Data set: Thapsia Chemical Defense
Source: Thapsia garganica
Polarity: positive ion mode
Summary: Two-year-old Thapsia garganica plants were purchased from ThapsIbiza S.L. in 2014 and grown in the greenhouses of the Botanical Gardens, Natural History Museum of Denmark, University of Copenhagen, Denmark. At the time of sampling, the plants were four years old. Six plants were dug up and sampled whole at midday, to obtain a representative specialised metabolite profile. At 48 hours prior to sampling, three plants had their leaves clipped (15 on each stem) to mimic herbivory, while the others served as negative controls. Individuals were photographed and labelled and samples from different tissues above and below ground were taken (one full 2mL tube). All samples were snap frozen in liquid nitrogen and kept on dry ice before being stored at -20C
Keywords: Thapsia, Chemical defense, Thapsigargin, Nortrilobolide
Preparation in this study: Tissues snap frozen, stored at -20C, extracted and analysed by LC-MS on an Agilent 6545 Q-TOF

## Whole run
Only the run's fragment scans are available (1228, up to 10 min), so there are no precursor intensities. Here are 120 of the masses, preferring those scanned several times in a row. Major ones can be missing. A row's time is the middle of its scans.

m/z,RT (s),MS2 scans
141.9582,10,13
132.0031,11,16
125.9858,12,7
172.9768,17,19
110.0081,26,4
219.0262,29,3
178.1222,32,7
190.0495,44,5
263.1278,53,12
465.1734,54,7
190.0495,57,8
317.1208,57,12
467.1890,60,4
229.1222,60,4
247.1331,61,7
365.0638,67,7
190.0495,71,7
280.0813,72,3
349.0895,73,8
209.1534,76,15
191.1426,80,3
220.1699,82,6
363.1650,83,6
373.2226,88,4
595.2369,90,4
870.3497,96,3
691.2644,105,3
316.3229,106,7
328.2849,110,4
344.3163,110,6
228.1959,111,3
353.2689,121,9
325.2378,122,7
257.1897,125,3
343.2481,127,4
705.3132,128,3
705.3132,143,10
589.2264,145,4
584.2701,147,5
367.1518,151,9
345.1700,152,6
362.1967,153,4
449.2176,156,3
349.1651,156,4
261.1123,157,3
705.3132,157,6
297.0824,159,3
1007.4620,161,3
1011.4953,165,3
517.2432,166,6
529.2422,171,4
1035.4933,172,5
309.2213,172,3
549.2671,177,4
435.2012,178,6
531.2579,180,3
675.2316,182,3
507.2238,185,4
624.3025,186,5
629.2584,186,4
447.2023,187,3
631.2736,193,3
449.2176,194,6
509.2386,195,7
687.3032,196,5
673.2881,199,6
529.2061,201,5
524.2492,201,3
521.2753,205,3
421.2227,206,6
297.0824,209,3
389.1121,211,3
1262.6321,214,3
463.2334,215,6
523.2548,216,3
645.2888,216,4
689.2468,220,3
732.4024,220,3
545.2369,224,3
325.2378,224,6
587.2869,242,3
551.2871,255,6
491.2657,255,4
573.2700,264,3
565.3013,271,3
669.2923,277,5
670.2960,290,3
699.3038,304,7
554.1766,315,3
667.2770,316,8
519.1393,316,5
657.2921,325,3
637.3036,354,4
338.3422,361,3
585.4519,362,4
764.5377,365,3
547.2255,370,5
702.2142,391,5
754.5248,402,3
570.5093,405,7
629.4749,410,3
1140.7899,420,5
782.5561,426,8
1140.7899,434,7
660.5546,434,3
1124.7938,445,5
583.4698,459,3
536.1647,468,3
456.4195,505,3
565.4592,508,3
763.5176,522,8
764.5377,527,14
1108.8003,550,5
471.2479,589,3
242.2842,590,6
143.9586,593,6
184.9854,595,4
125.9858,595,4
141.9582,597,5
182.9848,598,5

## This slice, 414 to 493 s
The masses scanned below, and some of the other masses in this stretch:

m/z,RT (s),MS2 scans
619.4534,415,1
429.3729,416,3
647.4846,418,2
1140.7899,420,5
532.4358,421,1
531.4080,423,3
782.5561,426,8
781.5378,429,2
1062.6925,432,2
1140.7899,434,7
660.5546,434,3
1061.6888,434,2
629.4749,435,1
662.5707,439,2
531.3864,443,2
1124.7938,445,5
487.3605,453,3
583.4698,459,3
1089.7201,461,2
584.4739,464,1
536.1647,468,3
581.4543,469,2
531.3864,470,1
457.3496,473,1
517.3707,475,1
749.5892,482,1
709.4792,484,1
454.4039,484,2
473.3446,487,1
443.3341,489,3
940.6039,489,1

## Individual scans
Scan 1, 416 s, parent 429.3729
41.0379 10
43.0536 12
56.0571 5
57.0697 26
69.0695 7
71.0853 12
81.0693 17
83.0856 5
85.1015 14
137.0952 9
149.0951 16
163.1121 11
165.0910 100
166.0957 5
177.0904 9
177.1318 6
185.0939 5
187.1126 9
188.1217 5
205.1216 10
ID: Likely formula C29H48O2 ([M+H]+, ion C29H49O2+). Estimated probability 0.84.

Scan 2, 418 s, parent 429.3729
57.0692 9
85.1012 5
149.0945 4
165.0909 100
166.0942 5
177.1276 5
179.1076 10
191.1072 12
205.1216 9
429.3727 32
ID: Assigned product ions: 205.1216 C13H17O2+, 191.1072 C12H15O2+, 177.1276 C12H17O+, 165.0909 C10H13O2+, 85.1012 C6H13+, 57.0692 C4H9+. Ion formula C29H49O2+; adduct and structure open. Estimated probability 0.98. Class: Prenol lipids.

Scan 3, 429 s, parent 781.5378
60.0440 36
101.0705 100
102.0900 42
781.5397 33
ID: Low-mass fragments fit 101.0705 C4H9N2O+, 60.0440 C2H6NO+.

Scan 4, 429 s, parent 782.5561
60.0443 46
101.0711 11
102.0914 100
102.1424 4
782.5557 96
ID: Low-mass fragments fit 101.0711 C4H9N2O+, 60.0443 C2H6NO+.

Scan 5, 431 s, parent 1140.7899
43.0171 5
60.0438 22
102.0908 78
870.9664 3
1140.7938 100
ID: Low-mass fragments fit 60.0438 C2H6NO+, 43.0171 C2H3O+.

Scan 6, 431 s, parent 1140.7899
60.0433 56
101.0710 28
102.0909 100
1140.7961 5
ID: Low-mass fragments fit 101.0710 C4H9N2O+, 60.0433 C2H6NO+.

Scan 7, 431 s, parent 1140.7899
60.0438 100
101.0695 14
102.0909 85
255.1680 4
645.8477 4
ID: Low-mass fragments fit 101.0695 C4H9N2O+, 60.0438 C2H6NO+.

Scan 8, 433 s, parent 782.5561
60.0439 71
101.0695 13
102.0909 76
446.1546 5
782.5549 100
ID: Low-mass fragments fit 101.0695 C4H9N2O+, 60.0439 C2H6NO+.

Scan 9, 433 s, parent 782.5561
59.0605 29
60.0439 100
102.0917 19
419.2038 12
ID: Low-mass fragments fit 102.0917 C5H12NO+, 60.0439 C2H6NO+, 59.0605 C2H7N2+.

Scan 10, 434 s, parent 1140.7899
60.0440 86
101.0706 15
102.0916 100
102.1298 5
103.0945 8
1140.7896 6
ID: Low-mass fragments fit 102.0916 C5H12NO+, 101.0706 C4H9N2O+, 60.0440 C2H6NO+.

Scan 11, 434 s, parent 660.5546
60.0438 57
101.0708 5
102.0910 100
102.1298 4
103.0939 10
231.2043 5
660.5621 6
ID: Low-mass fragments fit 101.0708 C4H9N2O+, 60.0438 C2H6NO+.

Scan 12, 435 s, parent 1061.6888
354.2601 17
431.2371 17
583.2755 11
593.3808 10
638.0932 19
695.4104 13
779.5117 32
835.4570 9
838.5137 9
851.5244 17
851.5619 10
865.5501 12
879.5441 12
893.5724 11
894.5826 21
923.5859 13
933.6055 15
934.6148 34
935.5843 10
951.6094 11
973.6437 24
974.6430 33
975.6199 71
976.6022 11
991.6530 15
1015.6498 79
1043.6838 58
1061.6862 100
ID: Mass differences fit C2H6O to 1015.6498.

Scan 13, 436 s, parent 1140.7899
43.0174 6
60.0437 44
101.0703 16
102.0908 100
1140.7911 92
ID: Low-mass fragments fit 101.0703 C4H9N2O+, 60.0437 C2H6NO+, 43.0174 C2H3O+.

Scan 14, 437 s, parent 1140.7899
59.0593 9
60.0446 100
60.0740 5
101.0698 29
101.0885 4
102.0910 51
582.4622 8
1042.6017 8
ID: Low-mass fragments fit 101.0698 C4H9N2O+, 60.0446 C2H6NO+, 59.0593 C2H7N2+.

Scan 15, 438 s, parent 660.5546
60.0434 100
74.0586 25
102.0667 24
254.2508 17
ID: Ion formula probably C41H74NO5+. Estimated probability 0.51.

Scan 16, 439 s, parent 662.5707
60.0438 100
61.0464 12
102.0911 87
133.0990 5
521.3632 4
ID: Low-mass fragments fit 60.0438 C2H6NO+. Formula candidates: C41H76NO5+, score 0.50.

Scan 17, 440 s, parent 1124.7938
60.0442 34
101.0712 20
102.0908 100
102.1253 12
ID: Low-mass fragments fit 101.0712 C4H9N2O+, 60.0442 C2H6NO+.

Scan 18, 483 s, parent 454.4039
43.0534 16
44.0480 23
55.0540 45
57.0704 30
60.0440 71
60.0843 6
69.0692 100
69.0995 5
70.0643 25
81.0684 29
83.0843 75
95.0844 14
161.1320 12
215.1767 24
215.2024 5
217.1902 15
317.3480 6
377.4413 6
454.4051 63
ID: Peaks explained: 83.0843 C6H11+, 69.0692 C5H9+. Ion formula probably C31H52NO+. Estimated probability 0.88.
Ranked candidates for C31H51NO [M+H]+:
- 7% CCC(C=CC(C)C1CCC2C3CC=C4CC(NC(C)=O)CCC4(C)C3CCC12C)C(C)C (in silico)
- 4% C=C(C)C(=O)NC1CCC2(C)C(=CCC3C2CCC2(C)C(C(C)CCCC(C)C)CCC32)C1
- 89% not listed

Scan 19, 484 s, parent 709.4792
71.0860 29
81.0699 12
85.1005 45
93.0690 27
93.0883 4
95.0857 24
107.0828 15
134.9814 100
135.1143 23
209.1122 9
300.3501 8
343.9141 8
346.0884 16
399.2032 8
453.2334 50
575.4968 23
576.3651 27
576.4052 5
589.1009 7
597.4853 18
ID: [M+Na]+ of C38H71O8P; a weak lead is CCCCCC=CCC=CCCCCCCCC(=O)OC(COC(=O)CCCCCCCCCCCCCCC)COP(=O)(O)OC or something close to it. Estimated probability 0.58.
Ranked candidates for C38H71O8P [M+Na]+:
- 15% CCCCCC=CCC=CCCCCCCCC(=O)OC(COC(=O)CCCCCCCCCCCCCCC)COP(=O)(O)OC
- 7% CCCC=CCC=CCCCCCCCC(=O)OC(COC(=O)CCCCCCCCCCCCCCCCC)COP(=O)(O)OC
- 7% CCCCCC=CCCCCCCCC(=O)OCC(COP(=O)(O)OC)OC(=O)CCCCCCCC=CCCCCCCCCC
- 7% CCCCC=CCCCCCCCCCC(=O)OC(COC(=O)CCCCCCCCCC=CCCCCCC)COP(=O)(O)OC
- 5% CCCC=CCCCCCCCC(=O)OCC(COP(=O)(O)OC)OC(=O)CCCCCCCCCC=CCCCCCCCCC
- 59% not listed

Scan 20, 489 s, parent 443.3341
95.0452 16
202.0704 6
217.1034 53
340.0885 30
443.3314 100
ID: Ion formula probably C23H48NaO6+. A better scan would help confirm this. Estimated probability 0.78.
Ranked candidates for C23H48O6 [M+Na]+:
- 19% 2-[2-[2-[2-(2-tridecoxyethoxy)ethoxy]ethoxy]ethoxy]ethanol, CCCCCCCCCCCCCOCCOCCOCCOCCOCCO
- 4% CC(C)CCCCCCCCCCOCCOCCOCCOCCOCCO
- 77% not listed

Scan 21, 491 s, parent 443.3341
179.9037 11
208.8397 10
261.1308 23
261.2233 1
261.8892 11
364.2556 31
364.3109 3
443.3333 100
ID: Ion formula probably C23H48NaO6+. A better scan would help confirm this. Estimated probability 0.79.
Ranked candidates for C23H48O6 [M+Na]+:
- 11% 2-[2-[2-[2-(2-tridecoxyethoxy)ethoxy]ethoxy]ethoxy]ethanol, CCCCCCCCCCCCCOCCOCCOCCOCCOCCO
- 89% not listed

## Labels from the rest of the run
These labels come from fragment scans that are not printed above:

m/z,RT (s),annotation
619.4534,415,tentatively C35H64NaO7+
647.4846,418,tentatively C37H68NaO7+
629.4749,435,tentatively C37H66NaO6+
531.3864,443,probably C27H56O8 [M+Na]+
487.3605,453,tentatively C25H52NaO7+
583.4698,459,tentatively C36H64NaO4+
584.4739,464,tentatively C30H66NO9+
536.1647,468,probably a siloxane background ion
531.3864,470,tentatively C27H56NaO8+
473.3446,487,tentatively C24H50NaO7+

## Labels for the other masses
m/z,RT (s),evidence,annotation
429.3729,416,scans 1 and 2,probably C29H48O2 [M+H]+
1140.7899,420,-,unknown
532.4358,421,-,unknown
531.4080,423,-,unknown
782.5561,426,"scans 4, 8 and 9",unknown
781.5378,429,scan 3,unknown
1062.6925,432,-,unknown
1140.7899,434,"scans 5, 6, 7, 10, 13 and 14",unknown
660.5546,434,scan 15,tentatively C41H74NO5+
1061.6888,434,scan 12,unknown
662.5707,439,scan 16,unknown
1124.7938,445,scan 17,unknown
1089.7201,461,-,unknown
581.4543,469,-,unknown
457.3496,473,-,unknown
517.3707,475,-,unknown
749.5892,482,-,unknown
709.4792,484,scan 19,"tentatively CCCCCC=CCC=CCCCCCCCC(=O)OC(COC(=O)CCCCCCCCCCCCCCC)COP(=O)(O)OC or an isomer, C38H71O8P [M+Na]+"
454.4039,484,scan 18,tentatively C31H52NO+
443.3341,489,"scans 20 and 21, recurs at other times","tentatively C23H48NaO6+ (perhaps background, or a peak's tail)"
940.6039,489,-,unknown